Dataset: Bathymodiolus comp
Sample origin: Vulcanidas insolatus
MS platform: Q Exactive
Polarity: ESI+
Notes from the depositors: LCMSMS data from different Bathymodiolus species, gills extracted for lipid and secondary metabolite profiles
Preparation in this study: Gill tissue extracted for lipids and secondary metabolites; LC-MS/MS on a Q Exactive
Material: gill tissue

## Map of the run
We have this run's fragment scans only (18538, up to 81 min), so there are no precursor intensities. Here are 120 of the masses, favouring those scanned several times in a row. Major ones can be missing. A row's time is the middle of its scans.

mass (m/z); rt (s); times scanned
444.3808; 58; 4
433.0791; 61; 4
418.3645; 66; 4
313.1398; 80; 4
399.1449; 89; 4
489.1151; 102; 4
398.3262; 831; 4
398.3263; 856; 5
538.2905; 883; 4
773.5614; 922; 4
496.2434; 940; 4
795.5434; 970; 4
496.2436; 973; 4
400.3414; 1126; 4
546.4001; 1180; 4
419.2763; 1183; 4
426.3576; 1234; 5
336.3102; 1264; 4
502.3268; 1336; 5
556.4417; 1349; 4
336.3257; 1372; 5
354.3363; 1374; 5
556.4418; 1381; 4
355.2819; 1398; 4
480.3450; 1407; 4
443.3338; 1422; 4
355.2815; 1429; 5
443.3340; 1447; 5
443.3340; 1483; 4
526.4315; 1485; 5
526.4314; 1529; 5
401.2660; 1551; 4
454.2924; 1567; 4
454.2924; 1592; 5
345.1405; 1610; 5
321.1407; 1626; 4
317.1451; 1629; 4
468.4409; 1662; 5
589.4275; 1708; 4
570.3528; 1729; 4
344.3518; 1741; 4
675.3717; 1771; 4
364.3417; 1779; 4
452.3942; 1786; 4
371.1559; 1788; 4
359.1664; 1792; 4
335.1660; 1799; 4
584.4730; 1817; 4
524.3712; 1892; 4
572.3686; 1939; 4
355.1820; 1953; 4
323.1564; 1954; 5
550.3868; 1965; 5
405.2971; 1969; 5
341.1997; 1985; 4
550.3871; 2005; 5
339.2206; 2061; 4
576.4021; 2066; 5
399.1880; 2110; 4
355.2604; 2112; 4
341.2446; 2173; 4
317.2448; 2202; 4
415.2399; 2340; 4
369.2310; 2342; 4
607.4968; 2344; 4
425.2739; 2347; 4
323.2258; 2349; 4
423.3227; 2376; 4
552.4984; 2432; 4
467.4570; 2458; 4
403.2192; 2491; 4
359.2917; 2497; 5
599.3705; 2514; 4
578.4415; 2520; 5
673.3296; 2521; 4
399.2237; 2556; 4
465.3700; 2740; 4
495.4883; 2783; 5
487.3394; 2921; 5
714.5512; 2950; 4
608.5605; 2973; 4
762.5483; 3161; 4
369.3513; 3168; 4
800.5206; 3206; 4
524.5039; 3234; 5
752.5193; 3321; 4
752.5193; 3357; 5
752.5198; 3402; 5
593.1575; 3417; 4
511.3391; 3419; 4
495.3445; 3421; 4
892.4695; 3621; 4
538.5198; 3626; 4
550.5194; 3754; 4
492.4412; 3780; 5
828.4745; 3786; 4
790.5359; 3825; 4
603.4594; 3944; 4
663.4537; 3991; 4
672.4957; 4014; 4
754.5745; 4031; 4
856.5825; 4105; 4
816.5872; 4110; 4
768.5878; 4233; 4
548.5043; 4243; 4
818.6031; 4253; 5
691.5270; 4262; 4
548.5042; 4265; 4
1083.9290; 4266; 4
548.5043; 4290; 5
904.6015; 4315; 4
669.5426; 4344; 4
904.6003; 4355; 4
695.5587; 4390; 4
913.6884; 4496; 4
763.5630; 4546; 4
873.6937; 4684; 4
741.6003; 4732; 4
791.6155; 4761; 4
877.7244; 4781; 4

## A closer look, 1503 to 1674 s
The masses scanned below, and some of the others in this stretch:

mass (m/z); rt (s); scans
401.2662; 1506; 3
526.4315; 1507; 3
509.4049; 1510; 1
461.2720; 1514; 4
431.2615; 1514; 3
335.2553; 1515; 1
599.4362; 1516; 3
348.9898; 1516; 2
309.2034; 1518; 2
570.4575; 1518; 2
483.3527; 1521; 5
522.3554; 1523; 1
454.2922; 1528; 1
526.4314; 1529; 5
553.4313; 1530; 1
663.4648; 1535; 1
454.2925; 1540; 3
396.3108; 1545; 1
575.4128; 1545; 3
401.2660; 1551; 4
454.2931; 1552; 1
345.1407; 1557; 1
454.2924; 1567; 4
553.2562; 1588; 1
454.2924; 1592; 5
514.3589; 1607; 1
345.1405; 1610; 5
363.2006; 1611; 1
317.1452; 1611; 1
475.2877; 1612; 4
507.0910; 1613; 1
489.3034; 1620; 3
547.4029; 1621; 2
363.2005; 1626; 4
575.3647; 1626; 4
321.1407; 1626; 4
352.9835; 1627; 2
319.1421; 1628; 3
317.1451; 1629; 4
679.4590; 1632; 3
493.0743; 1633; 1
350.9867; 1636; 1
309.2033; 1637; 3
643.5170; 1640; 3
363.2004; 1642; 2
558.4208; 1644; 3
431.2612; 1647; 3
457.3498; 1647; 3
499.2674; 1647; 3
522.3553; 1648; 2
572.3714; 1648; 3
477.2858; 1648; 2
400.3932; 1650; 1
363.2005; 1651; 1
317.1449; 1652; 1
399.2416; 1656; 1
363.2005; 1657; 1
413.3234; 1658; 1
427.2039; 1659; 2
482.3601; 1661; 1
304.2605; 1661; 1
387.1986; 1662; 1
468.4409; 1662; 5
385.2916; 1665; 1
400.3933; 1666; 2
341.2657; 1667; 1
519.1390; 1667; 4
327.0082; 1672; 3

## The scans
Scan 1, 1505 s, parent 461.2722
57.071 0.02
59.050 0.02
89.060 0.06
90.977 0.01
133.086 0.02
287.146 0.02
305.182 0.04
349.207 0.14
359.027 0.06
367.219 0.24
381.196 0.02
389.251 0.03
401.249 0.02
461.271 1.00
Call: By mass alone: 89.060 C4H9O2+, 57.071 C4H9+. Commonly read as 89.060 (polyethylene glycol unit), though other structures fit.

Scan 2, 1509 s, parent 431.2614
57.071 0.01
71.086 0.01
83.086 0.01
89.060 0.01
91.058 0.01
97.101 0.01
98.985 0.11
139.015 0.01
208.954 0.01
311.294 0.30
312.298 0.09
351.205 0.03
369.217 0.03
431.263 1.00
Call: The ion is C20H40NaO8+. Another ion of the same compound would help confirm this.

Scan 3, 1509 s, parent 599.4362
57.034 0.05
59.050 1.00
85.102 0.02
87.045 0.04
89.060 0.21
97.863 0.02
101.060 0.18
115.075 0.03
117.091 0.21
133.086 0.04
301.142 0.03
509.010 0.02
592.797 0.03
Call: [M+H]+ of C30H62O11; a weak lead is CC(O)COC(C)COC(C)COC(C)COC(C)COCC(C)OCC(C)OCC(C)OCC(C)OCC(C)O or something close to it. Confidence 0.52. Class: Organooxygen compounds.
Peak assignments: 133.086 C6H13O3+; 117.091 C6H13O2+; 101.060 C5H9O2+; 89.060 C4H9O2+; 87.045 C4H7O2+; 59.050 C3H7O+; 57.034 C3H5O+

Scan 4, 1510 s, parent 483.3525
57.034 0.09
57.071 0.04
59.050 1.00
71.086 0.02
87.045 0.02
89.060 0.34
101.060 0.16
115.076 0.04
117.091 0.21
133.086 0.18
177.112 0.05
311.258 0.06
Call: Likely PPG (8), CC(O)COC(C)COC(C)COC(C)COC(C)COC(C)COC(C)COC(C)CO or a close isomer (C24H50O9, [M+H]+). Confidence 0.90. Class: Organooxygen compounds.
Peak assignments: 177.112 C8H17O4+; 133.086 C6H13O3+; 117.091 C6H13O2+; 101.060 C5H9O2+; 89.060 C4H9O2+; 59.050 C3H7O+; 57.034 C3H5O+
Ranked candidates for C24H50O9 [M+H]+: 25% PPG (8), CC(O)COC(C)COC(C)COC(C)COC(C)COC(C)COC(C)COC(C)CO; 12% CC(O)COC(C)COC(C)COC(C)COCC(C)OCC(C)OCC(C)OCC(C)O; 63% none of these

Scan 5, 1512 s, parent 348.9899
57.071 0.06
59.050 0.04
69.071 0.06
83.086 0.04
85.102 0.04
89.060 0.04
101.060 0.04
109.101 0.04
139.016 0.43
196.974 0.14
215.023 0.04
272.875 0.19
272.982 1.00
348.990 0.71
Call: The ion is C9H18Cl3NaO4P+.

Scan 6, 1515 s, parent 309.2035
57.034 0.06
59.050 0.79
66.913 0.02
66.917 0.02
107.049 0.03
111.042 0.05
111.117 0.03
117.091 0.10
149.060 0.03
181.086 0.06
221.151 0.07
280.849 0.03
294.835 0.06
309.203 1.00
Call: [M+Na]+ of C16H30O4; best candidate, uncertain: 2,2,4-Trimethyl-1,3-pentadienol diisobutyrate, CC(C)C(=O)OCC(C)(C)C(OC(=O)C(C)C)C(C)C. Confidence 0.52.
Peak assignments: 309.203 precursor; 221.151 C12H22NaO2+; 117.091 C6H13O2+; 111.042 C4H8NaO2+; 59.050 C3H7O+; 57.034 C3H5O+
Ranked candidates for C16H30O4 [M+Na]+: 52% 2,2,4-Trimethyl-1,3-pentadienol diisobutyrate, CC(C)C(=O)OCC(C)(C)C(OC(=O)C(C)C)C(C)C; 48% none of these

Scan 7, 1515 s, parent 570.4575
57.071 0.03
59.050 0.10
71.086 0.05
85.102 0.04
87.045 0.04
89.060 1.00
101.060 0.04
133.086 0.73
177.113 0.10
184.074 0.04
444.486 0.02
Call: Ion formula probably C29H64NO9+. Confidence 0.66.
Peak assignments: 177.113 C8H17O4+; 133.086 C6H13O3+; 101.060 C5H9O2+; 89.060 C4H9O2+; 71.086 C5H11+; 59.050 C3H7O+
Ranked candidates for C29H60O9 [M+NH4]+: 13% CCCCCCCCCCCCCOCCOCCOCCOCCOCCOCCOCCOCCO; 4% CCCCCCCCCCCCOCC(C)OCCOCCOCCOCCOCCOCCOCCO; 83% none of these

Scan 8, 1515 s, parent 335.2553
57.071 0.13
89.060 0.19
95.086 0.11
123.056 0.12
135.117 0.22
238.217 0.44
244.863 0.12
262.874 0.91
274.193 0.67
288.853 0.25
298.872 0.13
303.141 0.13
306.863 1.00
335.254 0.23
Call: By mass alone: 135.117 C10H15+, 123.056 C6H7N2O+, 95.086 C7H11+, 89.060 C4H9O2+. Commonly read as 89.060 (polyethylene glycol unit), though other structures fit.

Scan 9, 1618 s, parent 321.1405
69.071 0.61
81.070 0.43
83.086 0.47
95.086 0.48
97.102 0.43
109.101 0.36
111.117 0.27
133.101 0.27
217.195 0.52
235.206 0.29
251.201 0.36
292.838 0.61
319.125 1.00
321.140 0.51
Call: By mass alone: 133.101 C10H13+, 111.117 C8H15+, 109.101 C8H13+, 97.102 C7H13+, 95.086 C7H11+, 83.086 C6H11+, 81.070 C6H9+, 69.071 C5H9+.

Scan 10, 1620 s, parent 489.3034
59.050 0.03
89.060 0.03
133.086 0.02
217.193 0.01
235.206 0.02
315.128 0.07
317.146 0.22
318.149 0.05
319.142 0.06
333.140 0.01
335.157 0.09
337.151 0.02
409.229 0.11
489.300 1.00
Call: By mass alone: 133.086 C6H13O3+, 89.060 C4H9O2+, 59.050 C3H7O+.

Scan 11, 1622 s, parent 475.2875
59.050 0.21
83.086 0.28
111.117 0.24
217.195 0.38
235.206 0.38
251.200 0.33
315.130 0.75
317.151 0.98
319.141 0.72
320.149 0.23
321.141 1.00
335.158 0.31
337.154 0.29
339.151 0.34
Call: By mass alone: 111.117 C8H15+, 83.086 C6H11+, 59.050 C3H7O+.

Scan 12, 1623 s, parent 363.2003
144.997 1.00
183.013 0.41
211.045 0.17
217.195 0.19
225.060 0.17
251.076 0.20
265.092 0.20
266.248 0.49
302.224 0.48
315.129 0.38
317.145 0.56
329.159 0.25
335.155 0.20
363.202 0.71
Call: Unassigned.

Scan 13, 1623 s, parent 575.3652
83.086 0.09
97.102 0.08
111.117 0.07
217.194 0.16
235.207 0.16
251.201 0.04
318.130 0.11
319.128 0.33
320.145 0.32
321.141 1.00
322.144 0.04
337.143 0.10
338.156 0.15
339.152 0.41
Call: By mass alone: 111.117 C8H15+, 97.102 C7H13+, 83.086 C6H11+.

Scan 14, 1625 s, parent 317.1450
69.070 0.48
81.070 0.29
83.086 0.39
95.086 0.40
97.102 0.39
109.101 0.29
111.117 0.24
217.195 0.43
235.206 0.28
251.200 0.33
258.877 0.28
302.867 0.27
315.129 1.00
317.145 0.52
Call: By mass alone: 111.117 C8H15+, 109.101 C8H13+, 97.102 C7H13+, 95.086 C7H11+, 83.086 C6H11+, 81.070 C6H9+, 69.070 C5H9+.

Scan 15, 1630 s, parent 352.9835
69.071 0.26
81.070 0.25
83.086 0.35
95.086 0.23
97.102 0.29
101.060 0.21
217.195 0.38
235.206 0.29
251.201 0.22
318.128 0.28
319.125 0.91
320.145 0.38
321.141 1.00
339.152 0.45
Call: By mass alone: 101.060 C5H9O2+, 97.102 C7H13+, 95.086 C7H11+, 83.086 C6H11+, 81.070 C6H9+, 69.071 C5H9+.

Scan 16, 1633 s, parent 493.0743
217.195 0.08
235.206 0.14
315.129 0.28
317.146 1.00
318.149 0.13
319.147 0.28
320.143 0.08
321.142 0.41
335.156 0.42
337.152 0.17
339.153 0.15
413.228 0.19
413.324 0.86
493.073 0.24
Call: No annotation.

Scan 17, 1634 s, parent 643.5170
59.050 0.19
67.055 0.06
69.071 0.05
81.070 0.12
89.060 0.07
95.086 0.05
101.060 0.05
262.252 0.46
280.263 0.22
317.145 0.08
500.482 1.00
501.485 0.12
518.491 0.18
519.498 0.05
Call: The ion is C36H72N2O5P+.

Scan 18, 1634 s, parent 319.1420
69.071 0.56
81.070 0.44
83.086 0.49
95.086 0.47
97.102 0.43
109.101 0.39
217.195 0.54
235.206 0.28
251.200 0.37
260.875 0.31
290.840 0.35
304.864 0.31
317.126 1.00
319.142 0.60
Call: By mass alone: 109.101 C8H13+, 97.102 C7H13+, 95.086 C7H11+, 83.086 C6H11+, 81.070 C6H9+, 69.071 C5H9+.

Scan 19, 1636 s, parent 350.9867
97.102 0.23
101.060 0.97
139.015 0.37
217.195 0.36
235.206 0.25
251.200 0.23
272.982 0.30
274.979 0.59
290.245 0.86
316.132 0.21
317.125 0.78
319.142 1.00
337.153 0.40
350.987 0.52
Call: Ion formula probably C9H18Cl3NaO4P+. The selected precursor is its M+2 isotope peak.

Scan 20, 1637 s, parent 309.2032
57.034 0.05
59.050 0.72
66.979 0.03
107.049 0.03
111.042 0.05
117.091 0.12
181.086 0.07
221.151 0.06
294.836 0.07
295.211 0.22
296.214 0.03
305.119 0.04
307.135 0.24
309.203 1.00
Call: Ion formula probably C16H30NaO4+. This spectrum alone may not be enough to confirm it. Confidence 0.64.
Peak assignments: 309.203 precursor; 221.151 C12H22NaO2+; 117.091 C6H13O2+; 111.042 C4H8NaO2+; 107.049 C7H7O+; 66.979 CNaO2+; 59.050 C3H7O+; 57.034 C3H5O+

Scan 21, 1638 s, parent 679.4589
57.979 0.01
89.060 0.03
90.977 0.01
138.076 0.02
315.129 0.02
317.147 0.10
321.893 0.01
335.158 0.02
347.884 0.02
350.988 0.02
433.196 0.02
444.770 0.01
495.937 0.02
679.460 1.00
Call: Ion formula probably C33H68NaO12+. Another ion of the same compound would help confirm this.

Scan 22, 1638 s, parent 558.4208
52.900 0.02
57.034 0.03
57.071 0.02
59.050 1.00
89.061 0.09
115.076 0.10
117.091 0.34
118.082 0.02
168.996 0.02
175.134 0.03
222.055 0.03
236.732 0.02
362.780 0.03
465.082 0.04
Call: [M+NH4]+ of C27H56O10; best candidate, uncertain: PPG (9), CC(O)COC(C)COC(C)COC(C)COC(C)COC(C)COC(C)COC(C)COC(C)CO. Confidence 0.58. Class: Organooxygen compounds.
Peak assignments: 117.091 C6H13O2+; 115.076 C6H11O2+; 89.061 C4H9O2+; 59.050 C3H7O+
Ranked candidates for C27H56O10 [M+NH4]+: 58% PPG (9), CC(O)COC(C)COC(C)COC(C)COC(C)COC(C)COC(C)COC(C)COC(C)CO; 42% none of these

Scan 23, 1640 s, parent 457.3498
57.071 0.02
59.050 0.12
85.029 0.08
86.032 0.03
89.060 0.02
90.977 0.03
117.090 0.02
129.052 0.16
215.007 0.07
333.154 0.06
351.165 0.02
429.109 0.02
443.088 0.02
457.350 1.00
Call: By mass alone: 89.060 C4H9O2+, 85.029 C4H5O2+.

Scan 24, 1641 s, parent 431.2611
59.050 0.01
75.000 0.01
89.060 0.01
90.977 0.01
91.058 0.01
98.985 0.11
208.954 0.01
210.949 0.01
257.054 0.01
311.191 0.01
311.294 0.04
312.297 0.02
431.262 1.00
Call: Likely formula C20H40O8 ([M+Na]+, ion C20H40NaO8+). Confidence 0.89. Class: Carboxylic acids and derivatives. Another ion of the same compound would help confirm this.
Peak assignments: 431.262 precursor; 89.060 C4H9O2+; 59.050 C3H7O+

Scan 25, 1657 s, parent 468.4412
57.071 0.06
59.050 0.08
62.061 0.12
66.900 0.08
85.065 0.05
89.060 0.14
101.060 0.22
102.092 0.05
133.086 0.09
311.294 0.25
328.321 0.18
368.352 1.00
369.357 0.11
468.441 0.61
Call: The ion is C29H58NO3+.

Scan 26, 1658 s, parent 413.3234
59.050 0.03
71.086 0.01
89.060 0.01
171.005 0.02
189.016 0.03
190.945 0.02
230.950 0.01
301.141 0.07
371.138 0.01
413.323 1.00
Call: Ion formula probably C22H46NaO5+. Another ion of the same compound would help confirm this.

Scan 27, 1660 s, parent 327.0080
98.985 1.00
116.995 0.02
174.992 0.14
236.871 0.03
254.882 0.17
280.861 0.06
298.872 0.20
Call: Ion formula probably C9H19Cl3O4P+. Confidence 0.66.
Ranked candidates for C9H18Cl3O4P [M+H]+: 22% Tris(1-chloro-2-propyl)phosphate, CC(CCl)OP(=O)(OC(C)CCl)OC(C)CCl; 78% none of these

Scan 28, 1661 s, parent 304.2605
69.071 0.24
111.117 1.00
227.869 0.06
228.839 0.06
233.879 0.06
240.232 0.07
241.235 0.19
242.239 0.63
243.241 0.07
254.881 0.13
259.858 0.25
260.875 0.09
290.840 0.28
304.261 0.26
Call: By mass alone: 111.117 C8H15+, 69.071 C5H9+.

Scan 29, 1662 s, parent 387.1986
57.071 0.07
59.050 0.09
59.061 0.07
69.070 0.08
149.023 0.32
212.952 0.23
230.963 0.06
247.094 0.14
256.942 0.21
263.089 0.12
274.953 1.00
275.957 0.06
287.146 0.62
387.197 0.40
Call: By mass alone: 149.023 C8H5O3+, 69.070 C5H9+. Commonly read as 149.023 (phthalate), though other structures fit.

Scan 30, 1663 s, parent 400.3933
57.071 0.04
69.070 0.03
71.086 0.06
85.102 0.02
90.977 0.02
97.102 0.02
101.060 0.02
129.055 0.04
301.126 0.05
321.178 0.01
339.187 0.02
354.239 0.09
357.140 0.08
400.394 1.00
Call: By mass alone: 101.060 C5H9O2+, 97.102 C7H13+, 85.102 C6H13+, 71.086 C5H11+, 69.070 C5H9+, 57.071 C4H9+.

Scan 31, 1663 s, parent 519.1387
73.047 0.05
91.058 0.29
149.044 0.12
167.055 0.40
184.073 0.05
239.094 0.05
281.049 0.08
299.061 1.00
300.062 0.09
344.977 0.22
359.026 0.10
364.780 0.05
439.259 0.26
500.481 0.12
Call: Reads as siloxane background ion. Confidence 0.95.

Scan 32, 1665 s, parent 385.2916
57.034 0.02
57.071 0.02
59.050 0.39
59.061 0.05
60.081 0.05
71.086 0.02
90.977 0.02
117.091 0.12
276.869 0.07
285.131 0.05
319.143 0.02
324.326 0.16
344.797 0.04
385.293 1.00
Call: By mass alone: 117.091 C6H13O2+, 60.081 C3H10N+, 59.061 C2H7N2+.

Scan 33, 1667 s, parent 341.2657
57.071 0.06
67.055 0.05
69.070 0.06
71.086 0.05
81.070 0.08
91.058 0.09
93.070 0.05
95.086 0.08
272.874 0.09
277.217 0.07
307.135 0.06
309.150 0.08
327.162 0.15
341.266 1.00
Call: By mass alone: 95.086 C7H11+, 93.070 C7H9+, 81.070 C6H9+, 71.086 C5H11+, 69.070 C5H9+, 67.055 C5H7+.

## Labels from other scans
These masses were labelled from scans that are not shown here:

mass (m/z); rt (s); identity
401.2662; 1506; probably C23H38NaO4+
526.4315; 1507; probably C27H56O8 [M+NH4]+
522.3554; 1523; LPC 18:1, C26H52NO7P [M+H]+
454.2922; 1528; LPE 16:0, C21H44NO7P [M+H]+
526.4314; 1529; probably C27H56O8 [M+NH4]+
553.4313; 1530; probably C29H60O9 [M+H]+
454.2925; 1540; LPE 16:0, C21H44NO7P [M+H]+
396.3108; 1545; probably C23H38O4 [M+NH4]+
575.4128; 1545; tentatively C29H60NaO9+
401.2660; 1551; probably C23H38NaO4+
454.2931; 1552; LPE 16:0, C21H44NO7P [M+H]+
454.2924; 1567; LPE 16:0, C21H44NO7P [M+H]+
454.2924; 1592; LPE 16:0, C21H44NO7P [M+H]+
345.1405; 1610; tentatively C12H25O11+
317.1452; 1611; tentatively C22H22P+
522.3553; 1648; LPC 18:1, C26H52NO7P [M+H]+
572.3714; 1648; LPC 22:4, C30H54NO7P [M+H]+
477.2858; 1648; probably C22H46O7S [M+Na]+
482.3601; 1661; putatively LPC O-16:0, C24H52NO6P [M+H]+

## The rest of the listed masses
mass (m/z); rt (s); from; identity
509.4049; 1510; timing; probably [M+H]+ of the molecule that gives 526.4315 (C27H56O8)
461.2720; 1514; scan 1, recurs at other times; no label (perhaps background, or a peak's tail)
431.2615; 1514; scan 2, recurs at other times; probably C20H40NaO8+ (perhaps background, or a peak's tail)
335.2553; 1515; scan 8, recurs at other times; no label (perhaps background, or a peak's tail)
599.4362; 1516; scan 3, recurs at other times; tentatively CC(O)COC(C)COC(C)COC(C)COC(C)COCC(C)OCC(C)OCC(C)OCC(C)OCC(C)O or an isomer, C30H62O11 [M+H]+, usually a lab contaminant (perhaps background, or a peak's tail)
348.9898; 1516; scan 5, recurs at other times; probably C9H18Cl3NaO4P+ (perhaps background, or a peak's tail)
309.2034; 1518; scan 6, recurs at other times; tentatively 2,2,4-Trimethyl-1,3-pentadienol diisobutyrate, C16H30O4 [M+Na]+, usually a lab contaminant (perhaps background, or a peak's tail)
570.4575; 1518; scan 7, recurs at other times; tentatively C29H64NO9+ (perhaps background, or a peak's tail)
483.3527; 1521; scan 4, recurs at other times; likely PPG (8) or an isomer, C24H50O9 [M+H]+, usually a lab contaminant (perhaps background, or a peak's tail)
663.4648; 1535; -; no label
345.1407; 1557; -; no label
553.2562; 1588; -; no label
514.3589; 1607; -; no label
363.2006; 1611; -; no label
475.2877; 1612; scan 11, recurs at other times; no label (perhaps background, or a peak's tail)
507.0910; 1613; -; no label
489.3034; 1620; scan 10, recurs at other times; no label (perhaps background, or a peak's tail)
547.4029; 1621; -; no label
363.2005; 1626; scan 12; no label
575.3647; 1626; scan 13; no label
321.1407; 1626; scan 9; no label
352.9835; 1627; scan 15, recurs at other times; no label (perhaps background, or a peak's tail)
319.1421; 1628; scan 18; no label
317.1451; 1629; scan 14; no label
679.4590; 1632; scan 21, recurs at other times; tentatively C33H68NaO12+ (perhaps background, or a peak's tail)
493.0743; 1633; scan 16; no label
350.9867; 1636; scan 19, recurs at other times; perhaps an isotope peak of C9H18Cl3NaO4P+ (perhaps background, or a peak's tail)
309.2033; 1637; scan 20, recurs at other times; tentatively C16H30NaO4+ (perhaps background, or a peak's tail)
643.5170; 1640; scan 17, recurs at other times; probably C36H72N2O5P+ (perhaps background, or a peak's tail)
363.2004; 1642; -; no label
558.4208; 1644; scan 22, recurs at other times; tentatively PPG (9), C27H56O10 [M+NH4]+, usually a lab contaminant (perhaps background, or a peak's tail)
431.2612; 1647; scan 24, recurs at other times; probably C20H40O8 [M+Na]+ (perhaps background, or a peak's tail)
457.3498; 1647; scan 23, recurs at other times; no label (perhaps background, or a peak's tail)
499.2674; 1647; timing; probably [M+2Na-H]+ of the molecule that gives 477.2858 (C22H46O7S)
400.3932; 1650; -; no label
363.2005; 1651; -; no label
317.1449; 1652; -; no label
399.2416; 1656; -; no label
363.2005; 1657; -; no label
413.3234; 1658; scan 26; tentatively C22H46NaO5+
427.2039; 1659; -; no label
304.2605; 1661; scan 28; no label
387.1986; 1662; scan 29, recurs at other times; no label (perhaps background, or a peak's tail)
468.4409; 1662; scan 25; probably C29H58NO3+
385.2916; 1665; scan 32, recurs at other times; no label (perhaps background, or a peak's tail)
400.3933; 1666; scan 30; no label
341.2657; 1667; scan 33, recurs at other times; no label (perhaps background, or a peak's tail)
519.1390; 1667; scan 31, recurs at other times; probably a siloxane background ion (perhaps background, or a peak's tail)
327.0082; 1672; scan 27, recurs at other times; tentatively C9H19Cl3O4P+ (perhaps background, or a peak's tail)

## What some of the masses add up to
- At 1507 s, 2 masses probably come from one molecule, C27H56O8: 526.4315 [M+NH4]+ and 509.4049 [M+H]+.
- At 1648 s, 2 masses probably come from one molecule, C22H46O7S: 477.2858 [M+Na]+ and 499.2674 [M+2Na-H]+.